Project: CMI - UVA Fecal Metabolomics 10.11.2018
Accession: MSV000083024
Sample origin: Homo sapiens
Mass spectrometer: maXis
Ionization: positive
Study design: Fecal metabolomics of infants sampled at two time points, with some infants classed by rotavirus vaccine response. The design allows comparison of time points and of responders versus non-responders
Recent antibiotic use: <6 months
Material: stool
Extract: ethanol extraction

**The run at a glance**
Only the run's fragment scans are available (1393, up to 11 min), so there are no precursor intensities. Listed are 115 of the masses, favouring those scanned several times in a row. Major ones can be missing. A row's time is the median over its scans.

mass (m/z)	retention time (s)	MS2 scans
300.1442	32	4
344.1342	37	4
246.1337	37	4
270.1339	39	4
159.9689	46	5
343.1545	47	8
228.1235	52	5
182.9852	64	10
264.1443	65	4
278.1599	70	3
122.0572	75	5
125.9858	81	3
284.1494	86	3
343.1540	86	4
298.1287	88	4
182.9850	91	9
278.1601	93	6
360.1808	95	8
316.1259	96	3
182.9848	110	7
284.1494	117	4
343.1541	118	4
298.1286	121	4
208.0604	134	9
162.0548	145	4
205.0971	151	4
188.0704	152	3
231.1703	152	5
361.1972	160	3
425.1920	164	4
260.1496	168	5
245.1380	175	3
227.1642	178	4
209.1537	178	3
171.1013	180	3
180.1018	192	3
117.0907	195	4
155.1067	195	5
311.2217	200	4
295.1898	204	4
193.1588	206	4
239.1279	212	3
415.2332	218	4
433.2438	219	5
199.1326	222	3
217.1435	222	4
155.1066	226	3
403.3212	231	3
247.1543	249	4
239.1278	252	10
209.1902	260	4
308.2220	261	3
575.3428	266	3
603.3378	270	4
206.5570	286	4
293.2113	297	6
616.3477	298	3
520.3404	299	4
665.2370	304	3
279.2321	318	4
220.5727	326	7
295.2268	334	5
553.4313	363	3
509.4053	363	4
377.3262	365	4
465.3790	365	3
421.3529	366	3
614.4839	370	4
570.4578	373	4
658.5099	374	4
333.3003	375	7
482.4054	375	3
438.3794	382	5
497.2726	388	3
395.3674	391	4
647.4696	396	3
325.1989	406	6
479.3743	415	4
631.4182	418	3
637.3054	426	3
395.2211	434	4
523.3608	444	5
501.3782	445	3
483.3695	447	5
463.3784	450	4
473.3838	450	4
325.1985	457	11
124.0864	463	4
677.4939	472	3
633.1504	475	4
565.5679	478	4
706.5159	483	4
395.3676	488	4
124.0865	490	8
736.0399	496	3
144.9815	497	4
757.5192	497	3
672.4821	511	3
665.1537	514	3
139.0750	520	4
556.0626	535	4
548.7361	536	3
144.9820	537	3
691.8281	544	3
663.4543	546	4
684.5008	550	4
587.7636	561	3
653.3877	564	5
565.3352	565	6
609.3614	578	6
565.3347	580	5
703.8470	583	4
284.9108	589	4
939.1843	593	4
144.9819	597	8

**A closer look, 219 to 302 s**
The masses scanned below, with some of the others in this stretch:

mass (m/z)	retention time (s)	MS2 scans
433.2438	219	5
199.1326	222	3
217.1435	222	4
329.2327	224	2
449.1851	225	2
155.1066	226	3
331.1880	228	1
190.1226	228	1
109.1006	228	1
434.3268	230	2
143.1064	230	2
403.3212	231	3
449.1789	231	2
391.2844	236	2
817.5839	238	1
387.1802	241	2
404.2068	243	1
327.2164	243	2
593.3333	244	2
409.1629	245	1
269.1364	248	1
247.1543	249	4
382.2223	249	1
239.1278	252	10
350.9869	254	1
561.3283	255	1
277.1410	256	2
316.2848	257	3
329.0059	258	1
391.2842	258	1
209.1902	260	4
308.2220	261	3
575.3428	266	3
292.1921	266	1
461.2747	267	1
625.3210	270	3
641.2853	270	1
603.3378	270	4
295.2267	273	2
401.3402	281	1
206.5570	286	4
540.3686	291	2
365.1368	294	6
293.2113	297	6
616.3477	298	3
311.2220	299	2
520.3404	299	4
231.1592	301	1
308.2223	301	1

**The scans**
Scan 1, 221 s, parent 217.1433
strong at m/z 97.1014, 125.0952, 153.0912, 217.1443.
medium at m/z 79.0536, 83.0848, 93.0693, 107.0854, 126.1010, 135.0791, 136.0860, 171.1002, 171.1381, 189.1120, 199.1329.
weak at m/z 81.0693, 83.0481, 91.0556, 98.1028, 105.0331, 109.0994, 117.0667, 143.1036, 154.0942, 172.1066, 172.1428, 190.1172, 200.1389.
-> Ion formula C11H21O4+; adduct and structure open.
Assigned peaks: 217.1443 = precursor; 199.1329 = C11H19O3+ (loss of H2O); 189.1120 = C9H17O4+ (loss of C2H4); 171.1381 = C10H19O2+ (loss of CH2O2); 171.1002 = C9H15O3+ (loss of C2H6O); 153.0912 = C9H13O2+; 135.0791 = C9H11O+; 125.0952 = C8H13O+ (loss of C3H8O3); 107.0854 = C8H11+; 97.1014 = C7H13+; 93.0693 = C7H9+; 83.0848 = C6H11+; 79.0536 = C6H7+

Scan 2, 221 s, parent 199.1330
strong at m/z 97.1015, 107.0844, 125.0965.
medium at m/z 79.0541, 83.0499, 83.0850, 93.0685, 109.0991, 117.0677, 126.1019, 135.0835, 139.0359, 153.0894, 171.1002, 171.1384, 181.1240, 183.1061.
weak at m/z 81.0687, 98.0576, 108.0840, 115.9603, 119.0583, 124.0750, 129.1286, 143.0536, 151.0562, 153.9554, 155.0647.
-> Ion formula C11H19O3+; adduct and structure open.
Ranked candidates for C11H20O4 [M+H-H2O]+: azelaic acid monoethyl ester, CCOC(=O)CCCCCCCC(=O)O 0.30; none of these 0.70
Assigned peaks: 171.1384 = C10H19O2+ (loss of CO); 171.1002 = C9H15O3+ (loss of C2H4); 125.0965 = C8H13O+ (loss of C3H6O2); 107.0844 = C8H11+ (loss of C3H8O3); 97.1015 = C7H13+; 93.0685 = C7H9+; 83.0850 = C6H11+; 83.0499 = C5H7O+; 81.0687 = C6H9+; 79.0541 = C6H7+

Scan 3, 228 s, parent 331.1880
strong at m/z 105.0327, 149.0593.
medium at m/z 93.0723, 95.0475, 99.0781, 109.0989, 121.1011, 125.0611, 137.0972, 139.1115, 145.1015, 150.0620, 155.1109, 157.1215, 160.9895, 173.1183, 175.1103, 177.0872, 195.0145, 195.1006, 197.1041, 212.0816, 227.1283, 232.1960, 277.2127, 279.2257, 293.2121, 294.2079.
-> Tentative composition C18H28NaO4+.
Ranked candidates for C18H28O4 [M+Na]+: 5-O-Methylembelin, CCCCCCCCCCCC1=C(O)C(=O)C=C(OC)C1=O 0.18; 2-(2-heptoxyethoxy)ethyl benzoate, CCCCCCCOCCOCCOC(=O)c1ccccc1 0.04; none of these 0.78
Assigned peaks: 227.1283 = C12H19O4+; 195.1006 = C11H15O3+; 177.0872 = C9H14NaO2+; 157.1215 = C9H17O2+; 149.0593 = C9H9O2+; 145.1015 = C11H13+; 139.1115 = C9H15O+; 121.1011 = C9H13+; 105.0327 = C7H5O+; 95.0475 = C4H8NaO+

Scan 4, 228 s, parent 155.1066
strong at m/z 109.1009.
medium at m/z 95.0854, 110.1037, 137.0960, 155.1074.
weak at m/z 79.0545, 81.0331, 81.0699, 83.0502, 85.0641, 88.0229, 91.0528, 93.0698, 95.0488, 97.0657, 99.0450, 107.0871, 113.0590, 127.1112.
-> Ion formula C9H15O2+; adduct and structure open.
Assigned peaks: 155.1074 = precursor; 137.0960 = C9H13O+ (loss of H2O); 109.1009 = C8H13+ (loss of CH2O2); 95.0854 = C7H11+ (loss of C2H4O2); 95.0488 = C6H7O+ (loss of C3H8O); 81.0699 = C6H9+ (loss of C3H6O2); 81.0331 = C5H5O+ (loss of C4H10O)

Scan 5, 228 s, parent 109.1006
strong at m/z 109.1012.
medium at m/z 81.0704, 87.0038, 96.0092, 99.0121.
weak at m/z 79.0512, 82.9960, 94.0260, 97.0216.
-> Ion formula C8H13+; adduct and structure open. A better scan would help confirm this.

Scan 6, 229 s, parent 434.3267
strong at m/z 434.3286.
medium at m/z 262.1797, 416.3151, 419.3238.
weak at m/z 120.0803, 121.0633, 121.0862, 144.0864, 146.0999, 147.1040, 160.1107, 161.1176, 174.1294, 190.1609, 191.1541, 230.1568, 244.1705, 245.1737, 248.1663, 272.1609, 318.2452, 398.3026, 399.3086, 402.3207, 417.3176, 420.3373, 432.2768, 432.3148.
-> Ion formula C26H44NO4+; adduct and structure open.
Assigned peaks: 434.3286 = precursor; 416.3151 = C26H42NO3+ (loss of H2O); 398.3026 = C26H40NO2+ (loss of 2 H2O); 262.1797 = C16H24NO2+; 244.1705 = C16H22NO+; 161.1176 = C8H17O3+; 160.1107 = C11H14N+; 121.0862 = C5H13O3+; 121.0633 = C8H9O+; 120.0803 = C8H10N+

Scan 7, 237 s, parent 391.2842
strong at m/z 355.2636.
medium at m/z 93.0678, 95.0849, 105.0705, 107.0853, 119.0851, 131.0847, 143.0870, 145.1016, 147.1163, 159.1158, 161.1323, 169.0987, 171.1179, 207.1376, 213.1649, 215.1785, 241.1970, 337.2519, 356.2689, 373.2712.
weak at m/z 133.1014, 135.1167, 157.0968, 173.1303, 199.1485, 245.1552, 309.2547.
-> Ion formula C24H39O4+; adduct and structure open.
Assigned peaks: 373.2712 = C24H37O3+ (loss of H2O); 355.2636 = C24H35O2+ (loss of 2 H2O); 337.2519 = C24H33O+ (loss of 3 H2O); 309.2547 = C23H33+; 215.1785 = C16H23+; 213.1649 = C16H21+; 207.1376 = C13H19O2+; 199.1485 = C15H19+; 161.1323 = C12H17+; 159.1158 = C12H15+; 147.1163 = C11H15+; 145.1016 = C11H13+; 135.1167 = C10H15+; 133.1014 = C10H13+; 131.0847 = C10H11+; 119.0851 = C9H11+; 107.0853 = C8H11+; 105.0705 = C8H9+; 95.0849 = C7H11+

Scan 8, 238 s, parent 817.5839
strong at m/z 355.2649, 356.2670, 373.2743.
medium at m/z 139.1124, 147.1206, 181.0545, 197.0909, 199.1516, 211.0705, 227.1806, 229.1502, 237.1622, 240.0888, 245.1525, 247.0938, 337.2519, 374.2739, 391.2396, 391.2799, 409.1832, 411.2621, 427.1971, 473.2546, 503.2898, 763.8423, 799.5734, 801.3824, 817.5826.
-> Ion formula C48H81O10+; adduct and structure open.
Assigned peaks: 817.5826 = precursor; 799.5734 = C48H79O9+ (loss of H2O); 473.2546 = C27H37O7+; 427.1971 = C21H31O9+; 409.1832 = C21H29O8+; 391.2396 = C30H31+; 373.2743 = C24H37O3+; 355.2649 = C24H35O2+; 337.2519 = C24H33O+; 245.1525 = C16H21O2+; 237.1622 = C18H21+; 227.1806 = C17H23+; 139.1124 = C9H15O+

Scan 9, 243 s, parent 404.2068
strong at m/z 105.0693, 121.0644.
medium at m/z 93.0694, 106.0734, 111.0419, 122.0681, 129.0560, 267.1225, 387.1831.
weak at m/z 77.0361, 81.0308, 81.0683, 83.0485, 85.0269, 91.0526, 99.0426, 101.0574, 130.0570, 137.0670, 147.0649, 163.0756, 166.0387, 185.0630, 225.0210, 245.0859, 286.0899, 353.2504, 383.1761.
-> Ion C22H30NO6+, likely [M+NH4]+ of C22H26O6; structure open.
Ranked candidates for C22H26O6 [M+NH4]+: Cc1ccc(C2OC3COC(c4ccc(C)cc4)OC3C(C(O)CO)O2)cc1 0.47; Cc1ccc(C2OCC(C(O)C(O)C3COC(c4ccc(C)cc4)O3)O2)cc1 0.09; Cc1ccccc1C1OC2COC(c3ccccc3C)OC2C(C(O)CO)O1 0.04; Cc1ccc(C2OCC(C3OC(c4ccc(C)cc4)OC3C(O)CO)O2)cc1 0.03; none of these 0.37
Assigned peaks: 267.1225 = C14H19O5+; 147.0649 = C6H11O4+; 121.0644 = C8H9O+; 105.0693 = C8H9+; 93.0694 = C7H9+

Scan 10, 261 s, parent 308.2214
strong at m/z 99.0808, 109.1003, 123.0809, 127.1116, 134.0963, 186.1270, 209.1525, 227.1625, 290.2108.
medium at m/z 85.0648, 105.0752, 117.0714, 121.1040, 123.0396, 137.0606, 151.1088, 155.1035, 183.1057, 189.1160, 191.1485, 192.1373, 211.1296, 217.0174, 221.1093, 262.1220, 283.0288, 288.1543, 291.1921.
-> Tentative composition C18H30NO3+.
Assigned peaks: 290.2108 = C18H28NO2+ (loss of H2O); 227.1625 = C13H23O3+ (loss of C5H7N); 209.1525 = C13H21O2+ (loss of C5H9NO); 192.1373 = C12H18NO+; 137.0606 = C8H9O2+; 134.0963 = C9H12N+; 127.1116 = C8H15O+; 123.0809 = C8H11O+; 109.1003 = C8H13+; 99.0808 = C6H11O+; 85.0648 = C5H9O+

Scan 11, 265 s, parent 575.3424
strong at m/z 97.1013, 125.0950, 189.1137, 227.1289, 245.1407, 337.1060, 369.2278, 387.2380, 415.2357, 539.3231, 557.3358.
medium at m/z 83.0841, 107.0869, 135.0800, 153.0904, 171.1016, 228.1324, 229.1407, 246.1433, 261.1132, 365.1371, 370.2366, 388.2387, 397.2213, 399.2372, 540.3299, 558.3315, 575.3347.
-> Ion C29H51O11+, likely [M+H]+ of C29H50O11; structure open. Class: Glycerolipids.
Assigned peaks: 575.3347 = precursor; 540.3299 = C29H48O9+•; 539.3231 = C29H47O9+ (loss of 2 H2O); 399.2372 = C21H35O7+; 397.2213 = C21H33O7+; 387.2380 = C20H35O7+; 370.2366 = C20H34O6+•; 369.2278 = C20H33O6+; 261.1132 = C15H17O4+; 227.1289 = C12H19O4+; 171.1016 = C9H15O3+; 153.0904 = C9H13O2+; 135.0800 = C9H11O+; 125.0950 = C8H13O+; 97.1013 = C7H13+

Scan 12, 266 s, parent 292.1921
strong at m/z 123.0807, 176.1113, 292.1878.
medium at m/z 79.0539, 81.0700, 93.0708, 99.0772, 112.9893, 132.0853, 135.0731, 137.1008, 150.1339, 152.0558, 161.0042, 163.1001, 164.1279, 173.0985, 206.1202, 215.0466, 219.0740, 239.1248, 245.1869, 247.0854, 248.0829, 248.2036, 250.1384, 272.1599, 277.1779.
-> Tentative composition C17H26NO3+. Much of the strong signal is not assigned to this ion.

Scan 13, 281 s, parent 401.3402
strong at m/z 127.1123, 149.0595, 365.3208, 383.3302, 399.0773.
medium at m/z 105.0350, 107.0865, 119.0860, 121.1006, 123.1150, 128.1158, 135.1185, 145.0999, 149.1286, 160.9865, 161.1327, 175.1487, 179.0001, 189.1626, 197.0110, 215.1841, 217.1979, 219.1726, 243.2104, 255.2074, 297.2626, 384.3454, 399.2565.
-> Tentative composition C27H45O2+.
Ranked candidates: alfacalcidol, C=C1C(=CC=C2CCCC3(C)C2CCC3C(C)CCCC(C)C)CC(O)CC1O as [M+H]+ 0.10; 3beta-hydroxy-5-cholesten-26-al, CC(C=O)CCCC(C)C1CCC2C3CC=C4CC(O)CCC4(C)C3CCC12C as [M+H]+ 0.04; 25-epoxycholesterol, CC(CCC1OC1(C)C)C1CCC2C3CC=C4CC(O)CCC4(C)C3CCC12C as [M+H]+ 0.04; 24S,25-dihydroxycholesterol, CC(CCC(O)C(C)(C)O)C1CCC2C3CC=C4CC(O)CCC4(C)C3CCC12C as [M+H-H2O]+ 0.03; none of these 0.79
Assigned peaks: 383.3302 = C27H43O+ (loss of H2O); 365.3208 = C27H41+ (loss of 2 H2O); 243.2104 = C18H27+; 219.1726 = C15H23O+; 189.1626 = C14H21+; 175.1487 = C13H19+; 161.1327 = C12H17+; 149.0595 = C9H9O2+; 145.0999 = C11H13+; 127.1123 = C8H15O+; 121.1006 = C9H13+; 119.0860 = C9H11+; 107.0865 = C8H11+

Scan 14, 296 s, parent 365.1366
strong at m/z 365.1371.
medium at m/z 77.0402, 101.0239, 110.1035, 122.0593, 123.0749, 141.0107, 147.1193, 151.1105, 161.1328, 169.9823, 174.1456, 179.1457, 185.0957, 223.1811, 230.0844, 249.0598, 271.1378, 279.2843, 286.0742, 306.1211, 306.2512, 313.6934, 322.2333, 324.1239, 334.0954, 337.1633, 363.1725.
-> Tentative composition C20H22NaO5+. A better scan would help confirm this.

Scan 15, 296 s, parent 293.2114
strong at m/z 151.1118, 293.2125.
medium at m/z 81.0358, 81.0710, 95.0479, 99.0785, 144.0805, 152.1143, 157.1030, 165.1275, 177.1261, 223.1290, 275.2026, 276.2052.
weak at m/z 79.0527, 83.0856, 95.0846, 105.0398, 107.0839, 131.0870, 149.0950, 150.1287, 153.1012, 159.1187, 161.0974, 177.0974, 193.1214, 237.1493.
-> Ion formula C18H29O3+; adduct and structure open. A better scan would help confirm this.
Assigned peaks: 293.2125 = precursor; 237.1493 = C14H21O3+ (loss of C4H8); 177.1261 = C12H17O+; 165.1275 = C11H17O+; 151.1118 = C10H15O+; 95.0846 = C7H11+; 95.0479 = C6H7O+

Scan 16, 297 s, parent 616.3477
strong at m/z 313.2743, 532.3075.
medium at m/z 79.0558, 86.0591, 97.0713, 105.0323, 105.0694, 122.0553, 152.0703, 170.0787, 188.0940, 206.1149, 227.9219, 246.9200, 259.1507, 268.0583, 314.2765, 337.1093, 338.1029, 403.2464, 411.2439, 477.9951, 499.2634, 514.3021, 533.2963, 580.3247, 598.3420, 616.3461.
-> Tentative composition C27H55NO12P+.

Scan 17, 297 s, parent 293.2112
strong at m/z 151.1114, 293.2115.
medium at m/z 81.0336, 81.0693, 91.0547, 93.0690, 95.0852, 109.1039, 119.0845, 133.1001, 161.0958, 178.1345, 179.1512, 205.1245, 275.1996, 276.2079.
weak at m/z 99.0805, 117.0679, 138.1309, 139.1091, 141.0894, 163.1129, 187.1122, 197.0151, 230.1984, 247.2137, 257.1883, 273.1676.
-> Ion formula C18H29O3+; adduct and structure open.
Assigned peaks: 293.2115 = precursor; 275.1996 = C18H27O2+ (loss of H2O); 257.1883 = C18H25O+ (loss of 2 H2O); 161.0958 = C11H13O+; 151.1114 = C10H15O+; 133.1001 = C10H13+; 119.0845 = C9H11+; 99.0805 = C6H11O+; 95.0852 = C7H11+; 93.0690 = C7H9+; 91.0547 = C7H7+; 81.0693 = C6H9+; 81.0336 = C5H5O+

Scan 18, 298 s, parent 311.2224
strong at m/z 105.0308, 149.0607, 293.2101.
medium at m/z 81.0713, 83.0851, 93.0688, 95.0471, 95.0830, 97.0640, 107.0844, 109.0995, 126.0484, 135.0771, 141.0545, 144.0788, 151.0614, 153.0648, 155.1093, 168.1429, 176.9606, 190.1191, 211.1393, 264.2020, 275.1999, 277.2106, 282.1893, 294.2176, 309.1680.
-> Ion formula C18H31O4+; adduct and structure open.

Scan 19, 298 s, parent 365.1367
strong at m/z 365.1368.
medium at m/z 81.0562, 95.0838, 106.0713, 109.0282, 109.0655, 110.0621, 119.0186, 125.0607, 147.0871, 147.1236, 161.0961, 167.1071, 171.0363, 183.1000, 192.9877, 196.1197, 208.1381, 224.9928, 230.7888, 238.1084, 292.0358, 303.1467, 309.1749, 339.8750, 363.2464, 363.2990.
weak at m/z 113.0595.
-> Tentative composition C20H22NaO5+. A better scan would help confirm this.

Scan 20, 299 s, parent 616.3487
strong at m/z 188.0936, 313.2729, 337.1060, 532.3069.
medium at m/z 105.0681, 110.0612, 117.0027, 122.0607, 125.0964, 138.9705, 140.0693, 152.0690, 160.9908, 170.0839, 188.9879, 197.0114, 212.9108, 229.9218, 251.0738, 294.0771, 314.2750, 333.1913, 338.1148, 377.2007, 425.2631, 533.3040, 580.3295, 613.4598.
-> Ion formula C27H55NO12P+; adduct and structure open. A better scan would help confirm this.

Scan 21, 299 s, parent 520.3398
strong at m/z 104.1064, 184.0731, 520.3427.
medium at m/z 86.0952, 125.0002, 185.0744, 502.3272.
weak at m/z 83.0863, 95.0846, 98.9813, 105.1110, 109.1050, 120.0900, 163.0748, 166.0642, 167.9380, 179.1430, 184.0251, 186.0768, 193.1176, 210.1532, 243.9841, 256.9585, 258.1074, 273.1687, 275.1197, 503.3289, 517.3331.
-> lysophosphatidylcholine; LPC 18:2; C26H50NO7P; [M+H]+.
Assigned peaks: 520.3427 = precursor; 502.3272 = C26H49NO6P+ (loss of H2O); 184.0731 = C5H15NO4P+; 166.0642 = C12H8N+; 125.0002 = C2H6O4P+; 104.1064 = C5H14NO+; 86.0952 = C5H12N+

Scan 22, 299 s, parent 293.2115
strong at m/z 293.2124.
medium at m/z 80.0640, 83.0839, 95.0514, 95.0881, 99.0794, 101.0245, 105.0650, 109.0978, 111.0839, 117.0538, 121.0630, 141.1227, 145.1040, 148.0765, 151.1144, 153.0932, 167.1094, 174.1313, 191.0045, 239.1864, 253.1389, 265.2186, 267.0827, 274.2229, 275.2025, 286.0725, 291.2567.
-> Tentative composition C18H29O3+.

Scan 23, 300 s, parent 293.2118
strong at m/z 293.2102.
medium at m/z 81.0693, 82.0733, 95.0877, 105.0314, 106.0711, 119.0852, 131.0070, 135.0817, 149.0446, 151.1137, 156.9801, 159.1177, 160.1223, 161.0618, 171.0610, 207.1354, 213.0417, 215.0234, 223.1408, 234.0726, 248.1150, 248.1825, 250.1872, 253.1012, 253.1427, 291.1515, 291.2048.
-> Tentative composition C18H29O3+.

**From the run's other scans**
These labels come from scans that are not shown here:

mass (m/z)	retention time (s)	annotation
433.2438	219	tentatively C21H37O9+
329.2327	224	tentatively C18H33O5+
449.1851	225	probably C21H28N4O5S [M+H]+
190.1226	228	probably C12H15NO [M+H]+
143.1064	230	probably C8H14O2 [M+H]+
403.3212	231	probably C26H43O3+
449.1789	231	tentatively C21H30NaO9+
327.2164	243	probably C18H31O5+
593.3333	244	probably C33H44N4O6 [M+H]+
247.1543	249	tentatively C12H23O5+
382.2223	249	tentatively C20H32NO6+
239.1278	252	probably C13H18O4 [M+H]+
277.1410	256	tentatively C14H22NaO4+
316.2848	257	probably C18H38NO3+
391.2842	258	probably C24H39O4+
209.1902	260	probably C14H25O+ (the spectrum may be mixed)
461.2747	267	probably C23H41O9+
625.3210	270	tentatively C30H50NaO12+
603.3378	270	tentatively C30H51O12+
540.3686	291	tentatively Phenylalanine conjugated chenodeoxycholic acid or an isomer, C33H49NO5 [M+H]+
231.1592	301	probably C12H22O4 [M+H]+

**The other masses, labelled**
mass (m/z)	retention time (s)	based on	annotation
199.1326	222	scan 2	C11H19O3+
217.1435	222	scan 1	C11H21O4+
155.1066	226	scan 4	C9H15O2+
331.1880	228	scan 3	tentatively C18H28NaO4+
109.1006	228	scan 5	probably C8H13+
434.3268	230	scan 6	C26H44NO4+
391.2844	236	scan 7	C24H39O4+
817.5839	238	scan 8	C48H81O10+
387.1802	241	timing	probably [M+H]+ of the molecule that gives 404.2068 (C22H26O6)
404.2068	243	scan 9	probably C22H26O6 [M+NH4]+
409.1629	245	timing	probably [M+Na]+ of the molecule that gives 404.2068 (C22H26O6)
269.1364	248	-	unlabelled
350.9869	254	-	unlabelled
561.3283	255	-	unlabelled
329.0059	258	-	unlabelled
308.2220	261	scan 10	tentatively C18H30NO3+
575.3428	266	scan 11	probably C29H50O11 [M+H]+
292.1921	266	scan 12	tentatively C17H26NO3+ (the spectrum may be mixed)
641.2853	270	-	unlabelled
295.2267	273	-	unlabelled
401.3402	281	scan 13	tentatively C27H45O2+
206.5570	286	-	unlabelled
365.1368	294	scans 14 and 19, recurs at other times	tentatively C20H22NaO5+ (perhaps background, or a peak's tail)
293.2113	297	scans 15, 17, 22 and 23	probably C18H29O3+
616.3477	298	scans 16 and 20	tentatively C27H55NO12P+
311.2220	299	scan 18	probably C18H31O4+
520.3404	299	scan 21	LPC 18:2, C26H50NO7P [M+H]+
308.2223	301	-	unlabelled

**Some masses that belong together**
- At 243 s, 3 masses probably come from one molecule, C22H26O6: 404.2068 [M+NH4]+, 387.1802 [M+H]+ and 409.1629 [M+Na]+.